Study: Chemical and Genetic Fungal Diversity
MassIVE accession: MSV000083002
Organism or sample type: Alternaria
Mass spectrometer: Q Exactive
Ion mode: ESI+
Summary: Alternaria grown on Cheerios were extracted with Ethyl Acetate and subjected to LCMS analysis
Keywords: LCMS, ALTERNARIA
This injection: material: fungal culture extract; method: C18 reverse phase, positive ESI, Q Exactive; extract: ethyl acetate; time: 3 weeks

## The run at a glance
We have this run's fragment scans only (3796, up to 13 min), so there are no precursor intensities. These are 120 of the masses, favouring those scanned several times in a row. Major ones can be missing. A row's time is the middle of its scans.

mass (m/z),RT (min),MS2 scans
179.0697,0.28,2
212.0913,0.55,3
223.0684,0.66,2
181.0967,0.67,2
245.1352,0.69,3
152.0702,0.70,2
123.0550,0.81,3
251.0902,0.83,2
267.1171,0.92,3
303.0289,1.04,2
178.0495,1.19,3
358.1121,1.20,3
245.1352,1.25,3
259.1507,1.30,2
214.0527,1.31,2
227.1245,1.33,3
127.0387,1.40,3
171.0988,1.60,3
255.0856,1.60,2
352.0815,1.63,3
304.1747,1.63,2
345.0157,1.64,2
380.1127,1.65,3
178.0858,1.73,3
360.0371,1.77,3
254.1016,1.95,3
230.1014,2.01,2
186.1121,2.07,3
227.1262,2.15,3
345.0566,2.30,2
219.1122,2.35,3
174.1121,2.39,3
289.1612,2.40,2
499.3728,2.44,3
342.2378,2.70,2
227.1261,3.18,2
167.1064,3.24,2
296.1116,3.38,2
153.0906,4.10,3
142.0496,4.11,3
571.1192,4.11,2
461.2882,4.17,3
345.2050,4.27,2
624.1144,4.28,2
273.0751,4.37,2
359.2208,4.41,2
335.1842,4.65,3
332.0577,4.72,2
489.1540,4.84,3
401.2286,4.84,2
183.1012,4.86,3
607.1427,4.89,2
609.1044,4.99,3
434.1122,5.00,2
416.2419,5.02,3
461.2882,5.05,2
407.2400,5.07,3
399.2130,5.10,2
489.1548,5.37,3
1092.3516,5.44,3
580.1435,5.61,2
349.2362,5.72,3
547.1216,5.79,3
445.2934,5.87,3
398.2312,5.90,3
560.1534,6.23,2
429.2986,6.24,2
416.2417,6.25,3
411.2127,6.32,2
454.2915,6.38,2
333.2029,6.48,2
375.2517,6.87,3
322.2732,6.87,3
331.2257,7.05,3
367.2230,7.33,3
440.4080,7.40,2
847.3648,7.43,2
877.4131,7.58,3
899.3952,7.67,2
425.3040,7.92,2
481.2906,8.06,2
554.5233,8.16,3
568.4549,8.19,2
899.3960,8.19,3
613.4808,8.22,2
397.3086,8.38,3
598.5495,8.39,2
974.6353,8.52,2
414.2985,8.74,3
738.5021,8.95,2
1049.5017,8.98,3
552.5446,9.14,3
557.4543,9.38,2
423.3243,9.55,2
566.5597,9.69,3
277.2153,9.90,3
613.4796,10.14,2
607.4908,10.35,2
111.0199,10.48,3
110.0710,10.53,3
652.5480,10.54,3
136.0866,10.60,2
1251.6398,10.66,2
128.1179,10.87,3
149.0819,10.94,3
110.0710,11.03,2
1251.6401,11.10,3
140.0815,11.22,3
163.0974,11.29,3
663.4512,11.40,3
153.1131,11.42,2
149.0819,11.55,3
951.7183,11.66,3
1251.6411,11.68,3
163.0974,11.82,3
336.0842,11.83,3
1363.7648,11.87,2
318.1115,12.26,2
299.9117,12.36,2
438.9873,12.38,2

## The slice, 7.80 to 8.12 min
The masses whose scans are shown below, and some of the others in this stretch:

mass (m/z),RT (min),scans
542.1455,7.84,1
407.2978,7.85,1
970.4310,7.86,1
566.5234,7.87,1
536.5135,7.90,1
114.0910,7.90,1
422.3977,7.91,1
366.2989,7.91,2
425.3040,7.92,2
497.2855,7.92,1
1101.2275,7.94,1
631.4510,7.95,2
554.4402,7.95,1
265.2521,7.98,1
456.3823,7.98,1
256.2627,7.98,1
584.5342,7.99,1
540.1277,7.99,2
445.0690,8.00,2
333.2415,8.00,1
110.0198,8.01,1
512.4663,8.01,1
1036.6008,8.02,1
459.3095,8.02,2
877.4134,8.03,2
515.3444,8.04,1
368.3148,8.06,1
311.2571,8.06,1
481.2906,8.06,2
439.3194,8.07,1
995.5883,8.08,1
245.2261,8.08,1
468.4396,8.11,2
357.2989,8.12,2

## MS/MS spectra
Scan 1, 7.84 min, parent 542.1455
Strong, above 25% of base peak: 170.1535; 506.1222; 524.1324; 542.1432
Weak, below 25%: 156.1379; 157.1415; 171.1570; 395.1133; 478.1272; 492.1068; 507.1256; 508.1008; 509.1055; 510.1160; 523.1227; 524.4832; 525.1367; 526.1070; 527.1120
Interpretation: Ion C30H24NO9+, likely [M+H]+ of C30H23NO9; structure open. (p = 0.89).
Peak assignments:
m/z 478.1272 C29H20NO6+
m/z 492.1068 C29H18NO7+
m/z 506.1222 C30H20NO7+
m/z 508.1008 C29H18NO8+
m/z 510.1160 C29H20NO8+
m/z 524.1324 C30H22NO8+
m/z 542.1432 C30H24NO9+ precursor
Chance of each structure for C30H23NO9 [M+H]+:
CC=CC=Cc1cc2cc3c(c(O)c2c(=O)[nH]1)C1(CC3)C(=O)c2c(O)c3c(c(O)c2C1O)C(=O)C=C(OC)C3=O: 0.21
COC1=C(C(=O)O)C(C)C2(O)C3Nc4c(cc(O)c5c4C(=O)c4c(O)ccc(O)c4C5=O)C2C1c1ccccc13: 0.06
none of these: 0.73

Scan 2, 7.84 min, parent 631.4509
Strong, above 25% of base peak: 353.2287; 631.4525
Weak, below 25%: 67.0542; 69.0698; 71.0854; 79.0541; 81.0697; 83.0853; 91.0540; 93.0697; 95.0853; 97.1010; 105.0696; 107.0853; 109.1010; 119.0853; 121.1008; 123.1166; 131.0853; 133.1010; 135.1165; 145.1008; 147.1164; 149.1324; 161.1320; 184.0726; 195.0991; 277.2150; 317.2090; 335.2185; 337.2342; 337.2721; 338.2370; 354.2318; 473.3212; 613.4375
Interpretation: Tentative composition C36H64NaO7+. A better scan would help confirm this. (p = 0.65).
Peak assignments:
m/z 67.0542 C5H7+
m/z 81.0697 C6H9+
m/z 93.0697 C7H9+
m/z 95.0853 C7H11+
m/z 109.1010 C8H13+
m/z 121.1008 C9H13+
m/z 335.2185 C18H32NaO4+
m/z 337.2342 C18H34NaO4+
m/z 353.2287 C18H34NaO5+
m/z 631.4525 C36H64NaO7+ precursor

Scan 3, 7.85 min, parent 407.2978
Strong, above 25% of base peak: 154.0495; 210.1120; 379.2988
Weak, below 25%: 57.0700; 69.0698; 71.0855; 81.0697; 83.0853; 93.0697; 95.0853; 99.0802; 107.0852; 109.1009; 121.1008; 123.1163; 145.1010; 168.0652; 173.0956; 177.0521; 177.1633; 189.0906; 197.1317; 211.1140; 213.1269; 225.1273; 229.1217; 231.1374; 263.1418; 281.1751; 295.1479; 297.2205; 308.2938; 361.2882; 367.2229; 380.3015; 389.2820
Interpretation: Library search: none. No confident formula. Small ions: 168.0652 C8H10NO3+, 154.0495 C7H8NO3+, 145.1010 C11H13+, 123.1163 C9H15+, 121.1008 C9H13+, 109.1009 C8H13+, 107.0852 C8H11+, 99.0802 C6H11O+, 95.0853 C7H11+, 93.0697 C7H9+, 83.0853 C6H11+, 81.0697 C6H9+, 71.0855 C5H11+, 69.0698 C5H9+, 57.0700 C4H9+.

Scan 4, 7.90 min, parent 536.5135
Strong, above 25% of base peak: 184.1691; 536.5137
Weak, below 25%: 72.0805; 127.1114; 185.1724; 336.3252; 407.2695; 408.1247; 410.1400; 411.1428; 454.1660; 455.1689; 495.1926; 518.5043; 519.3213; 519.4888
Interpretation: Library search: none. Ranked ion formulas (unconfirmed): C33H66N3O2+, score 0.75. If right, neutral C33H65N3O2, [M+H]+. Assuming C33H66N3O2+: peaks explained: 336.3252 C22H42NO+, 184.1691 C11H22NO+, 127.1114 C8H15O+.

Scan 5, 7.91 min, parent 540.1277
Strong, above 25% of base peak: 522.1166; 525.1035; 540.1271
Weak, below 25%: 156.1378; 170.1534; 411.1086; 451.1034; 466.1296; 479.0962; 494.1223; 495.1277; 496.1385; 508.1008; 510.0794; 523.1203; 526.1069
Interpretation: [M+H]+ of C30H21NO9; a weak lead is Fredericamycin A, CC=CC=Cc1cc2cc3c(c(O)c2c(=O)[nH]1)C1(CC3)C(O)=c2c(=O)c3c(=O)cc(OC)c(=O)c=3c(=O)c2=C1O or something close to it. (p = 0.52). Likely class: Isoquinolines and derivatives.
Peak assignments:
m/z 494.1223 C29H20NO7+
m/z 508.1008 C29H18NO8+
m/z 522.1166 C30H20NO8+
m/z 525.1035 C29H19NO9+•
m/z 540.1271 C30H22NO9+ precursor
Chance of each structure for C30H21NO9 [M+H]+:
Fredericamycin A, CC=CC=Cc1cc2cc3c(c(O)c2c(=O)[nH]1)C1(CC3)C(O)=c2c(=O)c3c(=O)cc(OC)c(=O)c=3c(=O)c2=C1O: 0.30
CC=CC=Cc1cc2cc3c(c(O)c2c(=O)[nH]1)CC1(C3)C(O)=c2c(=O)c3c(=O)cc(OC)c(=O)c=3c(=O)c2=C1O: 0.06
none of these: 0.64

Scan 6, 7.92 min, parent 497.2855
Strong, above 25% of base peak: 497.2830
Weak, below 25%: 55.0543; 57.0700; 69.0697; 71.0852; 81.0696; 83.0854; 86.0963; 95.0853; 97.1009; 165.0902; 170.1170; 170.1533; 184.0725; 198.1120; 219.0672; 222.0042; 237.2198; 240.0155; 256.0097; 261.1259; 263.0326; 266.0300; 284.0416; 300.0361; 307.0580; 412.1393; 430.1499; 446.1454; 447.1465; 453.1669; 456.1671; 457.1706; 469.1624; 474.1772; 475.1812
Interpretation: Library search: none. No confident formula. Small ions: 170.1533 C10H20NO+, 170.1170 C9H16NO2+, 97.1009 C7H13+, 95.0853 C7H11+, 86.0963 C5H12N+, 83.0854 C6H11+, 81.0696 C6H9+, 71.0852 C5H11+, 69.0697 C5H9+, 57.0700 C4H9+.

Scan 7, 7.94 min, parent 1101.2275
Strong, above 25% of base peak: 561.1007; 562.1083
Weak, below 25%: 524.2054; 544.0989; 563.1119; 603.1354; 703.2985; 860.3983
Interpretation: Composition C60H42N2NaO18+; not identified further. Another ion of the same compound would help confirm this. Some main peaks are unassigned, so the spectrum may be mixed.

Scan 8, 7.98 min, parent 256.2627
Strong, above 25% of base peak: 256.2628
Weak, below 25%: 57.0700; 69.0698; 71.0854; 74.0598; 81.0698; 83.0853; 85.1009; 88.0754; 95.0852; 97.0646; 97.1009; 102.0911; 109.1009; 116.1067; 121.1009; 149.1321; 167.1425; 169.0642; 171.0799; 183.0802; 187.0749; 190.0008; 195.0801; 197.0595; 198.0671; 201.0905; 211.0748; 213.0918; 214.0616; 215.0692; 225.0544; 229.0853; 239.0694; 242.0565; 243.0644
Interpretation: Composition C16H34NO+; not identified further. A better scan would help confirm this.

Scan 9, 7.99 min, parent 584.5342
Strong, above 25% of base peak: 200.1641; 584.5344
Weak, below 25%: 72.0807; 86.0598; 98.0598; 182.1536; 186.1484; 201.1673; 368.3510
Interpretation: Tentative composition C34H70N3O4+. Another ion of the same compound would help confirm this. (p = 0.63).
Peak assignments:
m/z 182.1536 C11H20NO+
m/z 186.1484 C10H20NO2+
m/z 200.1641 C11H22NO2+
m/z 368.3510 C23H46NO2+
m/z 584.5344 C34H70N3O4+ precursor

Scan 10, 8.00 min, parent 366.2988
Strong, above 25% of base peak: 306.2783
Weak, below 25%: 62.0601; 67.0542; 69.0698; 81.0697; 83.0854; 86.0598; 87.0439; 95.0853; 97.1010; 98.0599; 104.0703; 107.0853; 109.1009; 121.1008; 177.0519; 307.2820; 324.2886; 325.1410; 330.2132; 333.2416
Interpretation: Ion C22H40NO3+, likely [M+H]+ of C22H39NO3; structure open. (p = 0.82). Likely class: Fatty Acyls.
Peak assignments:
m/z 62.0601 C2H8NO+
m/z 81.0697 C6H9+
m/z 86.0598 C4H8NO+
m/z 87.0439 C4H7O2+
m/z 95.0853 C7H11+
m/z 104.0703 C4H10NO2+
m/z 306.2783 C20H36NO+
m/z 324.2886 C20H38NO2+
Chance of each structure for C22H39NO3 [M+H]+:
CCCCCC=CCC=CCCCCCCCC(=O)NCCOC(C)=O (in silico): 0.22
none of these: 0.78

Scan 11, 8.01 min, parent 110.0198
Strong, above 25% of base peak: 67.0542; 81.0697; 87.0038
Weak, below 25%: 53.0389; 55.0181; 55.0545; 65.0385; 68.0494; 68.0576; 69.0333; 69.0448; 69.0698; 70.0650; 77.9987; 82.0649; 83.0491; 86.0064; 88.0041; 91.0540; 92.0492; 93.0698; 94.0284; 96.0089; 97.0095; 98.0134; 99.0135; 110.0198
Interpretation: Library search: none. No confident formula. Small ions: 65.0385 C5H5+.

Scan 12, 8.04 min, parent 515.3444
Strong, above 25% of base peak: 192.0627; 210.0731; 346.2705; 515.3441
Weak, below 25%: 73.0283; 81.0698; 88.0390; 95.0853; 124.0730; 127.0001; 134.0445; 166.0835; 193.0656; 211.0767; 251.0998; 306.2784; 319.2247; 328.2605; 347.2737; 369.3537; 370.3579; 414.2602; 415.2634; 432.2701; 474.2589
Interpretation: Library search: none. Ranked ion formulas (unconfirmed): C28H48N2NaO5+, score 0.12.

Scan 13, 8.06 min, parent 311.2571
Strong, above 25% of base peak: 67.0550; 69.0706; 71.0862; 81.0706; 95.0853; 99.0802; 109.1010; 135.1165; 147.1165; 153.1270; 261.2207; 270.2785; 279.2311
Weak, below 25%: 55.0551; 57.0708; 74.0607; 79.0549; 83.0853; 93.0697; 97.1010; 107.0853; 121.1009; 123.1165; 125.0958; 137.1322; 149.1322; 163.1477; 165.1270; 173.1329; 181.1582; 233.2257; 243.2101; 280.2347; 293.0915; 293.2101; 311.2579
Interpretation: A weak lead: FA 18:2;O methyl ester, C19H34O3, [M+H]+. (p = 0.65).
Peak assignments:
m/z 67.0550 C5H7+
m/z 69.0706 C5H9+
m/z 71.0862 C5H11+
m/z 79.0549 C6H7+
m/z 81.0706 C6H9+
m/z 83.0853 C6H11+
m/z 93.0697 C7H9+
m/z 95.0853 C7H11+
m/z 97.1010 C7H13+
m/z 99.0802 C6H11O+
m/z 107.0853 C8H11+
m/z 109.1010 C8H13+
m/z 121.1009 C9H13+
m/z 123.1165 C9H15+
m/z 125.0958 C8H13O+
m/z 135.1165 C10H15+
m/z 137.1322 C10H17+
m/z 147.1165 C11H15+
m/z 149.1322 C11H17+
m/z 153.1270 C10H17O+
m/z 163.1477 C12H19+
m/z 165.1270 C11H17O+
m/z 181.1582 C12H21O+
m/z 233.2257 C17H29+
m/z 243.2101 C18H27+
m/z 261.2207 C18H29O+
m/z 279.2311 C18H31O2+
m/z 311.2579 C19H35O3+ precursor

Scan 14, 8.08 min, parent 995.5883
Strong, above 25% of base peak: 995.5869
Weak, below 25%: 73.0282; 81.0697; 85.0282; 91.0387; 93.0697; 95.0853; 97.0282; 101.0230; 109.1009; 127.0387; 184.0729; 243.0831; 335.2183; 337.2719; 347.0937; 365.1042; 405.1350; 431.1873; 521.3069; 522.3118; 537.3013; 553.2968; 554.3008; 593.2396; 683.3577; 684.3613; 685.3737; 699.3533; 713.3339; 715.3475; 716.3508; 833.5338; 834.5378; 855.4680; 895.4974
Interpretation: Tentative composition C51H88NaO17+. Another ion of the same compound would help confirm this. (p = 0.65).
Peak assignments:
m/z 73.0282 C3H5O2+
m/z 81.0697 C6H9+
m/z 85.0282 C4H5O2+
m/z 91.0387 C3H7O3+
m/z 93.0697 C7H9+
m/z 95.0853 C7H11+
m/z 97.0282 C5H5O2+
m/z 101.0230 C4H5O3+
m/z 109.1009 C8H13+
m/z 127.0387 C6H7O3+
m/z 243.0831 C9H16NaO6+
m/z 335.2183 C18H32NaO4+
m/z 337.2719 C21H37O3+
m/z 347.0937 C12H20NaO10+
m/z 365.1042 C12H22NaO11+
m/z 405.1350 C15H26NaO11+
m/z 431.1873 C18H32NaO10+
m/z 553.2968 C27H46NaO10+
m/z 593.2396 C24H42NaO15+
m/z 683.3577 C33H56NaO13+
m/z 685.3737 C33H58NaO13+
m/z 699.3533 C33H56NaO14+
m/z 715.3475 C33H56NaO15+
m/z 833.5338 C45H78NaO12+
m/z 855.4680 C42H72NaO16+
m/z 895.4974 C45H76NaO16+
m/z 995.5869 C51H88NaO17+ precursor

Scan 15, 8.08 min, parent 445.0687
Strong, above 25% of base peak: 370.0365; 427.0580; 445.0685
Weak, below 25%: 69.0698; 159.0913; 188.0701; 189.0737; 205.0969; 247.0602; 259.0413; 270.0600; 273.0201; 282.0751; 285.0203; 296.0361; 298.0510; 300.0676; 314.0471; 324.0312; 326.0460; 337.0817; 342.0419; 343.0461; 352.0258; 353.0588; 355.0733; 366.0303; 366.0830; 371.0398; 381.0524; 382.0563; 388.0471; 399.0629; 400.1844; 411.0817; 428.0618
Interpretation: Tentative composition C20H17N2O8S+. (p = 0.59).
Peak assignments:
m/z 188.0701 C11H10NO2+
m/z 189.0737 C12H13S+
m/z 282.0751 C16H12NO4+
m/z 285.0203 C15H9O4S+
m/z 296.0361 C16H10NO3S+
m/z 314.0471 C16H12NO4S+
m/z 324.0312 C17H10NO4S+
m/z 337.0817 C18H13N2O5+
m/z 342.0419 C17H12NO5S+
m/z 353.0588 C18H13N2O4S+
m/z 370.0365 C18H12NO6S+
m/z 381.0524 C19H13N2O5S+
m/z 399.0629 C19H15N2O6S+
m/z 427.0580 C20H15N2O7S+
m/z 445.0685 C20H17N2O8S+ precursor

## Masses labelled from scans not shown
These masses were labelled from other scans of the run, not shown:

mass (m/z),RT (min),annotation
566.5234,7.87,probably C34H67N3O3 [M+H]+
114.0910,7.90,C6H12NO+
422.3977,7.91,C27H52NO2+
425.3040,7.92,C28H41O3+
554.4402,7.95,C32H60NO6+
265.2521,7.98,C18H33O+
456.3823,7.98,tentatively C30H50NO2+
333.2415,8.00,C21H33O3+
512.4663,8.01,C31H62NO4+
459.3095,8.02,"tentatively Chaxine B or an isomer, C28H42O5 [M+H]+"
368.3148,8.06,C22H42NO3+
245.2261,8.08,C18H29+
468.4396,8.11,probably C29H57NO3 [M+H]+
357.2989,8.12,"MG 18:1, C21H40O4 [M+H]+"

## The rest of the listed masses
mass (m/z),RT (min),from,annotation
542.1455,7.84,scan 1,probably C30H23NO9 [M+H]+
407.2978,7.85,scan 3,unassigned
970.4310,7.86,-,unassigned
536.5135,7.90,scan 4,unassigned
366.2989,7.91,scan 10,probably C22H39NO3 [M+H]+
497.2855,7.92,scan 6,unassigned
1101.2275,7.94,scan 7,probably C60H42N2NaO18+ (the spectrum may be mixed)
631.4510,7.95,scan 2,tentatively C36H64NaO7+
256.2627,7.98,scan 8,probably C16H34NO+
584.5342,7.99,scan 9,tentatively C34H70N3O4+
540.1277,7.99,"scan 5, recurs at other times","tentatively Fredericamycin A or an isomer, C30H21NO9 [M+H]+ (perhaps background, or a peak's tail)"
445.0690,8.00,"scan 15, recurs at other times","tentatively C20H17N2O8S+ (perhaps background, or a peak's tail)"
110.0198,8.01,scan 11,unassigned
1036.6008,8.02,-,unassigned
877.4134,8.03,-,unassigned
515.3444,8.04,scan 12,unassigned
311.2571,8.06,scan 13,"tentatively FA 18:2;O methyl ester, C19H34O3 [M+H]+"
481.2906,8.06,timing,probably [M+Na]+ of the molecule that gives 459.3095 (tentatively Chaxine B or an isomer)
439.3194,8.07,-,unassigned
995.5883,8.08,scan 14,tentatively C51H88NaO17+

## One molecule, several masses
- At 8.02 min, 2 masses probably come from one molecule, tentatively Chaxine B or an isomer (C28H42O5): 459.3095 [M+H]+ and 481.2906 [M+Na]+.